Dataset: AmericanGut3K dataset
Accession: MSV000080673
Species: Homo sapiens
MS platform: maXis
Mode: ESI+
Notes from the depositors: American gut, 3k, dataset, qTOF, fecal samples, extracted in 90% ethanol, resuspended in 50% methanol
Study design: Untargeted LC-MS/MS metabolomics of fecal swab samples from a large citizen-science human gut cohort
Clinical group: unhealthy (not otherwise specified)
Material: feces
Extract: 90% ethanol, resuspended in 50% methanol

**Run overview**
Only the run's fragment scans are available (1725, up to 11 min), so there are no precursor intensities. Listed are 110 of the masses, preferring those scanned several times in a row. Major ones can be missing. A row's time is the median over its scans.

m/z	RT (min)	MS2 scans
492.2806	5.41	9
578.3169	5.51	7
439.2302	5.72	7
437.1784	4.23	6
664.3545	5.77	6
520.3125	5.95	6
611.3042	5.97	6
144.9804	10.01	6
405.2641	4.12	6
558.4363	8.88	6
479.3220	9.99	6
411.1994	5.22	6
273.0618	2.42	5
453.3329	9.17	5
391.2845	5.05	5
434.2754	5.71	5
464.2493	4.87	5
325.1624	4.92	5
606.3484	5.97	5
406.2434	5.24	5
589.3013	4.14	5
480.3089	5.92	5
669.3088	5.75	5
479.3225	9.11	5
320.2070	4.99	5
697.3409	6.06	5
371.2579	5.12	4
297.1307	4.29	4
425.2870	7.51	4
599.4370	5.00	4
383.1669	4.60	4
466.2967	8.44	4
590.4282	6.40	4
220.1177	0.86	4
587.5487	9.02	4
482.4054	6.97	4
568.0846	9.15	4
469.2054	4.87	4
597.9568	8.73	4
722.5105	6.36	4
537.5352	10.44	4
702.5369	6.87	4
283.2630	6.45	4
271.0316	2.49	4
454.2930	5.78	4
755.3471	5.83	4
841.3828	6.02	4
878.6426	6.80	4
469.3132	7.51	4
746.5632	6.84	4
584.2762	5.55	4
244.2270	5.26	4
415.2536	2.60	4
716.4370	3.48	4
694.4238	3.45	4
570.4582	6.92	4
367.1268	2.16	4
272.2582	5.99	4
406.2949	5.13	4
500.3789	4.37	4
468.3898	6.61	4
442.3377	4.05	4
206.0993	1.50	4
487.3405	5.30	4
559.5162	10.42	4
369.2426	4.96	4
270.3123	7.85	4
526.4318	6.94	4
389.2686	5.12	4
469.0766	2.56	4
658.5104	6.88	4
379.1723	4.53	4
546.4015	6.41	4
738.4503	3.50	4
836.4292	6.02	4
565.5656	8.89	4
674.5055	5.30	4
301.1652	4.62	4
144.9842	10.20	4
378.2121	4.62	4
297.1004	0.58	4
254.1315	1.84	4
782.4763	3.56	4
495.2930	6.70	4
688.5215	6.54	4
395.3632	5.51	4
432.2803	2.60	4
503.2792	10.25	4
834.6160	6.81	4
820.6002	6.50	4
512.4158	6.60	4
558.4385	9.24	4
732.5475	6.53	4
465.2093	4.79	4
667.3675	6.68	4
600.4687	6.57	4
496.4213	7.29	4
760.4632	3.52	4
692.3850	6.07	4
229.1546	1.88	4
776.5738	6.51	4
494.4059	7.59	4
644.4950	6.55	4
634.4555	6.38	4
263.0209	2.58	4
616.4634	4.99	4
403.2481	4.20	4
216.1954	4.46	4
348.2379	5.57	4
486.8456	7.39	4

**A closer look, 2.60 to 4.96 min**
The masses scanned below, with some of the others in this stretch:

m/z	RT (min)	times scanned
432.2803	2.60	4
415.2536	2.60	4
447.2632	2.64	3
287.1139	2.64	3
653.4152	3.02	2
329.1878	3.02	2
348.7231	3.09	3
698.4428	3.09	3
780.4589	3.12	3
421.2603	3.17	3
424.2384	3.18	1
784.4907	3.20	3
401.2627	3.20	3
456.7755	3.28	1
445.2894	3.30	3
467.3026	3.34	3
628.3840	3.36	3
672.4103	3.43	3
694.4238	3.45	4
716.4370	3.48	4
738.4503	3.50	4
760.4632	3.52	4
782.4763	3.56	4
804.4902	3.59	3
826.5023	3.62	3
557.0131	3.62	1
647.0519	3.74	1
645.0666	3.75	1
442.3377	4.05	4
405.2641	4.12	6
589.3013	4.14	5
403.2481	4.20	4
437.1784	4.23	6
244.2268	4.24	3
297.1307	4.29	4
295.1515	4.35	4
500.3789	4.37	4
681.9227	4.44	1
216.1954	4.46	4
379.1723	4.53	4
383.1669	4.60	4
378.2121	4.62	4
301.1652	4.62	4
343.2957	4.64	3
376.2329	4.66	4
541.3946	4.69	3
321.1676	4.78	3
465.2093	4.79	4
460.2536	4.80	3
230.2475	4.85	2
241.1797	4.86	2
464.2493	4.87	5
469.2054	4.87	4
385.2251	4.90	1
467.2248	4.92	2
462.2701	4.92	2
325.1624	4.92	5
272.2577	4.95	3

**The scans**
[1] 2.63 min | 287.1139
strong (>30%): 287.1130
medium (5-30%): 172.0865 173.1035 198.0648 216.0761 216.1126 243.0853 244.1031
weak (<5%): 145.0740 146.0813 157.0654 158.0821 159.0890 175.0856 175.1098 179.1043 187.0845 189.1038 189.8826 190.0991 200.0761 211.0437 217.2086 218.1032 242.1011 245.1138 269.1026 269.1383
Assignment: Composition C14H15N4O3+; not identified further.

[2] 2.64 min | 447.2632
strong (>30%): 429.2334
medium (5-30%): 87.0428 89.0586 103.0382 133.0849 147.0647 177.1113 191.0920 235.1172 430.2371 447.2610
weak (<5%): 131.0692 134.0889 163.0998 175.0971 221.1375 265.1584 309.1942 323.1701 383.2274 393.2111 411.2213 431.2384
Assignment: Low-mass fragments fit 103.0382 C4H7O3+, 89.0586 C4H9O2+, 87.0428 C4H7O2+. Possible markers: 89.0586 (polyethylene glycol unit).

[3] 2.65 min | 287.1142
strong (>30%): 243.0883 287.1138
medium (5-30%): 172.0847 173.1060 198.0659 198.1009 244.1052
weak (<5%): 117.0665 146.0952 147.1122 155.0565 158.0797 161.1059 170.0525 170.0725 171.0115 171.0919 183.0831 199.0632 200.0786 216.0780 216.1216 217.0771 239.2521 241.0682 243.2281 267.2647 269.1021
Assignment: Composition C14H15N4O3+; not identified further.

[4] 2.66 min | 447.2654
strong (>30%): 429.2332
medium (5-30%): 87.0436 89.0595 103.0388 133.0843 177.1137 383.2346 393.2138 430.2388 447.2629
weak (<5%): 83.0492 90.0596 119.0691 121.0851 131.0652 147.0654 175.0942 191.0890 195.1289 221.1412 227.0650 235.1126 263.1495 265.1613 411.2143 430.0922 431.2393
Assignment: Low-mass fragments fit 103.0388 C4H7O3+, 89.0595 C4H9O2+, 87.0436 C4H7O2+. Possible markers: 89.0595 (polyethylene glycol unit).

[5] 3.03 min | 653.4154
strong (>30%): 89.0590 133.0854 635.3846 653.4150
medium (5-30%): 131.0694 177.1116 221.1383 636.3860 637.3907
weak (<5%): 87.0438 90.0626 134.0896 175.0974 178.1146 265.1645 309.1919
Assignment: Low-mass fragments fit 89.0590 C4H9O2+, 87.0438 C4H7O2+. Possible markers: 89.0590 (polyethylene glycol unit).

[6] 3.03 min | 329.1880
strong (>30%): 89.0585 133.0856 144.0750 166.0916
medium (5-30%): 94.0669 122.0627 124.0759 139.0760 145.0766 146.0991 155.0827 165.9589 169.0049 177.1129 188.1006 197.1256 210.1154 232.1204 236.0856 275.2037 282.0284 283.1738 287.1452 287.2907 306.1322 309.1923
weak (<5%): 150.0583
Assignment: Best ion formula, uncertain: C19H25N2O3+. A better scan would help confirm this. (p = 0.77).
Peaks:
- 124.0759 C7H10NO+
- 139.0760 C8H11O2+
- 210.1154 C14H14N2+•

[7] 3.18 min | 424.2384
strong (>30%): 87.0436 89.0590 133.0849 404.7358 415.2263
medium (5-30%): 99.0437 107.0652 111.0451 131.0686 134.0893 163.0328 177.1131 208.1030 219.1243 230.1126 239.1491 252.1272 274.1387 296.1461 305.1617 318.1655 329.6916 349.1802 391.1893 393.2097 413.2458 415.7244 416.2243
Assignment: Low-mass fragments fit 89.0590 C4H9O2+, 87.0436 C4H7O2+. Possible markers: 89.0590 (polyethylene glycol unit).

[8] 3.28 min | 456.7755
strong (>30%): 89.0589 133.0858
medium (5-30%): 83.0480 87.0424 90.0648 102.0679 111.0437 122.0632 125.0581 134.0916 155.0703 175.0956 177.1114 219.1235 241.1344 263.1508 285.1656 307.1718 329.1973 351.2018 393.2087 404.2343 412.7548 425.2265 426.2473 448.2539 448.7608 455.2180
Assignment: Low-mass fragments fit 155.0703 C8H11O3+, 89.0589 C4H9O2+. Possible markers: 89.0589 (polyethylene glycol unit).

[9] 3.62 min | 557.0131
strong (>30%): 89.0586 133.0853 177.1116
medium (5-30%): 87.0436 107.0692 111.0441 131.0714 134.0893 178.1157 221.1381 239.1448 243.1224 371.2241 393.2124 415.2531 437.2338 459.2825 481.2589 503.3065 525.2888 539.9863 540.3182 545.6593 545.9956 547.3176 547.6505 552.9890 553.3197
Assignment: Neutral losses: NH3 to 539.9863. Low-mass fragments fit 111.0441 C6H7O2+, 107.0692 C4H11O3+, 89.0586 C4H9O2+, 87.0436 C4H7O2+. Possible markers: 89.0586 (polyethylene glycol unit).

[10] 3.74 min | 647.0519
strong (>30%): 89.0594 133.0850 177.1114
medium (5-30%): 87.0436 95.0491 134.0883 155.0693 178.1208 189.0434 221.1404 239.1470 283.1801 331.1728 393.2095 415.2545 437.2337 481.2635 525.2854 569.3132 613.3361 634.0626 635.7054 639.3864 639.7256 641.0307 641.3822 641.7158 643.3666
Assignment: Low-mass fragments fit 89.0594 C4H9O2+, 87.0436 C4H7O2+. Possible markers: 89.0594 (polyethylene glycol unit).

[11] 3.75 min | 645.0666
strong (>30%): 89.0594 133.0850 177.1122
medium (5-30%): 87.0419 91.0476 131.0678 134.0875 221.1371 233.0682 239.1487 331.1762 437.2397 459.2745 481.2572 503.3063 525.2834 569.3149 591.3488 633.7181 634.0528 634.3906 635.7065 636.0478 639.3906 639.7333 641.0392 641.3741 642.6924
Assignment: Low-mass fragments fit 89.0594 C4H9O2+. Possible markers: 89.0594 (polyethylene glycol unit).

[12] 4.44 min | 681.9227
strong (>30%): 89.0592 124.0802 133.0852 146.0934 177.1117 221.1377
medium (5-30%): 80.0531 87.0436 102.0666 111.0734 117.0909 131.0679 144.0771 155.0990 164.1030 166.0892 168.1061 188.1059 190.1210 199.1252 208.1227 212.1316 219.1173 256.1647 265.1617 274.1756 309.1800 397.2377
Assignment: Low-mass fragments fit 89.0592 C4H9O2+, 87.0436 C4H7O2+. Possible markers: 89.0592 (polyethylene glycol unit).

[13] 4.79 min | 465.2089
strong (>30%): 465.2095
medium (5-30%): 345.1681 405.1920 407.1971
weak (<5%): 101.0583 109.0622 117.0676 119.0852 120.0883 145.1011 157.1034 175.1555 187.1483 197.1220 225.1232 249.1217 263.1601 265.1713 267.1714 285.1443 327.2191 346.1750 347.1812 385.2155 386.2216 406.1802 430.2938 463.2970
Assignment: Best ion formula, uncertain: C22H34NaO9+. A better scan would help confirm this. (p = 0.81).
Peaks:
- 109.0622 C5H10NaO+
- 119.0852 C9H11+
- 145.1011 C11H13+
- 187.1483 C14H19+
- 225.1232 C14H18NaO+
- 263.1601 C14H24NaO3+
- 267.1714 C17H24NaO+
- 285.1443 C16H22NaO3+
- 347.1812 C18H28NaO5+
- 405.1920 C22H29O7+
- 465.2095 C22H34NaO9+ (precursor)

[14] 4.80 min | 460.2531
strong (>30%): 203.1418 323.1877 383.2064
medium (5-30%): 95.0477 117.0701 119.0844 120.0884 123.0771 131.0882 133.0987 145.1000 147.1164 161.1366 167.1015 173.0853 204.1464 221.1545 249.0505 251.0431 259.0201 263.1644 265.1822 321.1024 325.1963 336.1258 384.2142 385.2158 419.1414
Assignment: Best ion formula, uncertain: C22H38NO9+. A better scan would help confirm this. (p = 0.71).
Peaks:
- 117.0701 C9H9+
- 119.0844 C9H11+
- 145.1000 C11H13+
- 147.1164 C11H15+
- 203.1418 C14H19O+
- 221.1545 C14H21O2+
- 263.1644 C16H23O3+
- 265.1822 C19H23N+•
- 323.1877 C21H25NO2+•
- 383.2064 C20H31O7+ (loss of C2H7NO2)

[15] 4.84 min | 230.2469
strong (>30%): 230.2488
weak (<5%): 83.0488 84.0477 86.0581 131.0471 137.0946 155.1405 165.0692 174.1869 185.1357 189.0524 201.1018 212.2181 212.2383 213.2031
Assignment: Composition C14H32NO+; not identified further. A better scan would help confirm this.

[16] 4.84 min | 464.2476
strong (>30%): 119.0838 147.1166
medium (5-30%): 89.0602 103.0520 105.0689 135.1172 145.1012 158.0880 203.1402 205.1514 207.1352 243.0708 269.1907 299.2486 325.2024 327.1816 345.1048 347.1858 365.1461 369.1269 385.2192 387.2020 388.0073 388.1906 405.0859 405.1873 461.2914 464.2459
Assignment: C21H38NO10+; most likely C21H34O10 as [M+NH4]+. No structure assigned. A better scan would help confirm this. (p = 0.84).
Peaks:
- 89.0602 C4H9O2+
- 105.0689 C8H9+
- 135.1172 C10H15+
- 145.1012 C11H13+
- 147.1166 C11H15+
- 243.0708 C7H15O9+
- 269.1907 C19H25O+
- 347.1858 C20H27O5+
- 385.2192 C20H33O7+ (loss of CH5NO3)
- 387.2020 C19H31O8+ (loss of C2H7NO2)
- 464.2459 C21H38NO10+ (precursor)

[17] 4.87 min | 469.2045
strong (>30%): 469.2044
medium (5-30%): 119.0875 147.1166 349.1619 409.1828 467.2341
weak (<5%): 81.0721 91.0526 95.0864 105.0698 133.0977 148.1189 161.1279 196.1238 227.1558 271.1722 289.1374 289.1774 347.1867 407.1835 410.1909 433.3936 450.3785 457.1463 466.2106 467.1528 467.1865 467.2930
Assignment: Comes out with scan 16, and the two masses fit one molecule, C21H34O10, as [M+NH4]+ there and [M+Na]+ here. That would make the ion C21H34NaO10+.
Peaks:
- 105.0698 C8H9+
- 147.1166 C11H15+
- 347.1867 C20H27O5+
- 409.1828 C19H30NaO8+ (loss of C2H4O2)
- 469.2044 C21H34NaO10+ (precursor)

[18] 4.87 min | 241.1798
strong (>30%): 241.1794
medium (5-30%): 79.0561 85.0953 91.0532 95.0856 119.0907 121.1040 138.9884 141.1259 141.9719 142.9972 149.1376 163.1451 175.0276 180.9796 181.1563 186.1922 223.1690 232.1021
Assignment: Best ion formula, uncertain: C14H25O3+.

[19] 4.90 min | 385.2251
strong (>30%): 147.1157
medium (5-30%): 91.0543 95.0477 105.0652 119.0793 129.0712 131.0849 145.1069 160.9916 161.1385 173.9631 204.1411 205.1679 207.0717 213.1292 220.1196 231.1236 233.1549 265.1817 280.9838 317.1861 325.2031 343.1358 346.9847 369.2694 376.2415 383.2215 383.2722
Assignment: Neutral losses: C2H4O2 to 325.2031. Low-mass fragments fit 161.1385 C6H17N4O+, 147.1157 C11H15+, 131.0849 C10H11+, 105.0652 C3H9N2O2+, 91.0543 C7H7+.

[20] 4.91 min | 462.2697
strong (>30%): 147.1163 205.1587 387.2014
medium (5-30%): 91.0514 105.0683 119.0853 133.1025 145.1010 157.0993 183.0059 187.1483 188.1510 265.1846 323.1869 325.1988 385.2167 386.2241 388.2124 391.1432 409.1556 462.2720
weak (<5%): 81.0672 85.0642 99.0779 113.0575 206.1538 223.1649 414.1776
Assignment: C22H40NO9+; most likely C22H36O9 as [M+NH4]+. No structure assigned. (p = 0.86).
Peaks:
- 85.0642 C5H9O+
- 119.0853 C9H11+
- 145.1010 C11H13+
- 147.1163 C11H15+
- 187.1483 C14H19+
- 205.1587 C14H21O+
- 206.1538 C13H20NO+
- 325.1988 C18H29O5+
- 387.2014 C19H31O8+ (loss of C3H9NO)
- 462.2720 C22H40NO9+ (precursor)

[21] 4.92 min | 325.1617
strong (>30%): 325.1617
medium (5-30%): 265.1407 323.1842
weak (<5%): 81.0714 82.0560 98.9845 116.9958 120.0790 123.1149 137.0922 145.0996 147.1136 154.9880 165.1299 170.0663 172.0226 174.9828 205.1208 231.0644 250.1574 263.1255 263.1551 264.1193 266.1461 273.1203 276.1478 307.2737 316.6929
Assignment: Best ion formula, uncertain: C15H26NaO6+.

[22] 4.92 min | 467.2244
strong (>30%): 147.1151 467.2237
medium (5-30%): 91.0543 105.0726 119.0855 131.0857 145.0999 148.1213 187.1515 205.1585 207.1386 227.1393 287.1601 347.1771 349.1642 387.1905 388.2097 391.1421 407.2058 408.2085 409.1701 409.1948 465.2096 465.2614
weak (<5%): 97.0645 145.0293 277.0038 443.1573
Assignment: Elutes with scan 20, and the two masses fit one molecule, C22H36O9, as [M+NH4]+ there and [M+Na]+ here. That would make the ion C22H36NaO9+.
Peaks:
- 91.0543 C7H7+
- 97.0645 C6H9O+
- 119.0855 C9H11+
- 131.0857 C10H11+
- 145.0999 C11H13+
- 205.1585 C14H21O+
- 207.1386 C13H19O2+
- 227.1393 C14H20NaO+
- 287.1601 C16H24NaO3+
- 349.1642 C19H25O6+
- 388.2097 C19H32O8+•
- 407.2058 C22H31O7+
- 408.2085 C20H33NaO7+•
- 467.2237 C22H36NaO9+ (precursor)

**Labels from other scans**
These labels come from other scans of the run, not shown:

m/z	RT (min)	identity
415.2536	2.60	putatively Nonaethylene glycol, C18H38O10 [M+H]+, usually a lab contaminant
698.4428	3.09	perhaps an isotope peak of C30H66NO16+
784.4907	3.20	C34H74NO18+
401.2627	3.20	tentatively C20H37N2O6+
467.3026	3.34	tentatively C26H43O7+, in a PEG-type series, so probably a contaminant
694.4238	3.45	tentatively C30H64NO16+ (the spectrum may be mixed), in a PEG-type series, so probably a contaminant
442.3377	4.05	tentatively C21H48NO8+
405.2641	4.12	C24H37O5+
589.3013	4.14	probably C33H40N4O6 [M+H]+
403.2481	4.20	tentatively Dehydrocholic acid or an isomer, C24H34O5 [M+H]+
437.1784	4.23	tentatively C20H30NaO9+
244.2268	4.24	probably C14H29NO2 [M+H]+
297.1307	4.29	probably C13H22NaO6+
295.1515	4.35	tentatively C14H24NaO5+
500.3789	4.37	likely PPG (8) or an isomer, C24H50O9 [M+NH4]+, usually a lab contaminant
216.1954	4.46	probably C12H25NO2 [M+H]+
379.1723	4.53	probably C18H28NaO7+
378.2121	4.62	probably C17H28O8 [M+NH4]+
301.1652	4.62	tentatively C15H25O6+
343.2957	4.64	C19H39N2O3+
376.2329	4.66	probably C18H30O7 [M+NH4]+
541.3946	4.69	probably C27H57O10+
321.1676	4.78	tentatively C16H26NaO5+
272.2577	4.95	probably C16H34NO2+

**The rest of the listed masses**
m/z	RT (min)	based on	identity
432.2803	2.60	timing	probably [M+NH4]+ of the molecule that gives 415.2536 (putatively Nonaethylene glycol), usually a lab contaminant
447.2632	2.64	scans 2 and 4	unlabelled
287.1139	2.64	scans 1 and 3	probably C14H15N4O3+
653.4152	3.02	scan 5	unlabelled
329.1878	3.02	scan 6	tentatively C19H25N2O3+
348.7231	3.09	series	probably a PEG-type polymer or detergent, in a series 44.026 Da apart in neutral mass
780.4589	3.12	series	probably a PEG-type polymer or detergent, in a series 44.026 Da apart in neutral mass
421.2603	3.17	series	probably a PEG-type polymer or detergent, in a series 44.026 Da apart in neutral mass
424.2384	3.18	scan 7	unlabelled
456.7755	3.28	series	probably a PEG-type polymer or detergent, in a series 44.026 Da apart in neutral mass
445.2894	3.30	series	probably a PEG-type polymer or detergent, in a series 44.026 Da apart in neutral mass
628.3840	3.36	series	probably a PEG-type polymer or detergent, in a series 44.026 Da apart in neutral mass
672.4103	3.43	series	probably a PEG-type polymer or detergent, in a series 44.026 Da apart in neutral mass
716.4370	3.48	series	probably a PEG-type polymer or detergent, in a series 44.026 Da apart in neutral mass
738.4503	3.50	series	probably a PEG-type polymer or detergent, in a series 44.026 Da apart in neutral mass
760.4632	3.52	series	probably a PEG-type polymer or detergent, in a series 44.026 Da apart in neutral mass
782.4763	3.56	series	probably a PEG-type polymer or detergent, in a series 44.026 Da apart in neutral mass
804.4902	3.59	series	probably a PEG-type polymer or detergent, in a series 44.026 Da apart in neutral mass
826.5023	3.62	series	probably a PEG-type polymer or detergent, in a series 44.026 Da apart in neutral mass
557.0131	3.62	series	probably a PEG-type polymer or detergent, in a series 44.026 Da apart in neutral mass
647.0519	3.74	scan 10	unlabelled
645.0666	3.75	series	probably a PEG-type polymer or detergent, in a series 44.026 Da apart in neutral mass
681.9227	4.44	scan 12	unlabelled
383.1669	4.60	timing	probably [M+Na]+ of the molecule that gives 378.2121 (C17H28O8)
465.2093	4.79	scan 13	tentatively C22H34NaO9+
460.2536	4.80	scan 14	tentatively C22H38NO9+
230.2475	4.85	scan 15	probably C14H32NO+
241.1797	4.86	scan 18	tentatively C14H25O3+
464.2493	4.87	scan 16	probably C21H34O10 [M+NH4]+
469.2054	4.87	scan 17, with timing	probably [M+Na]+ of the molecule that gives 464.2493 (C21H34O10)
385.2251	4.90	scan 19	unlabelled
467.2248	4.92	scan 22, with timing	probably [M+Na]+ of the molecule that gives 462.2701 (C22H36O9)
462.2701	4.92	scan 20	probably C22H36O9 [M+NH4]+
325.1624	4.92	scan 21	tentatively C15H26NaO6+

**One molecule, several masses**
- At 2.60 min, 2 masses probably come from one molecule, putatively Nonaethylene glycol (C18H38O10), usually a lab contaminant: 415.2536 [M+H]+ and 432.2803 [M+NH4]+.
- At 4.62 min, 2 masses probably come from one molecule, C17H28O8: 378.2121 [M+NH4]+ and 383.1669 [M+Na]+.
- At 4.87 min, 2 masses probably come from one molecule, C21H34O10: 464.2493 [M+NH4]+ and 469.2054 [M+Na]+.
- At 4.92 min, 2 masses probably come from one molecule, C22H36O9: 462.2701 [M+NH4]+ and 467.2248 [M+Na]+.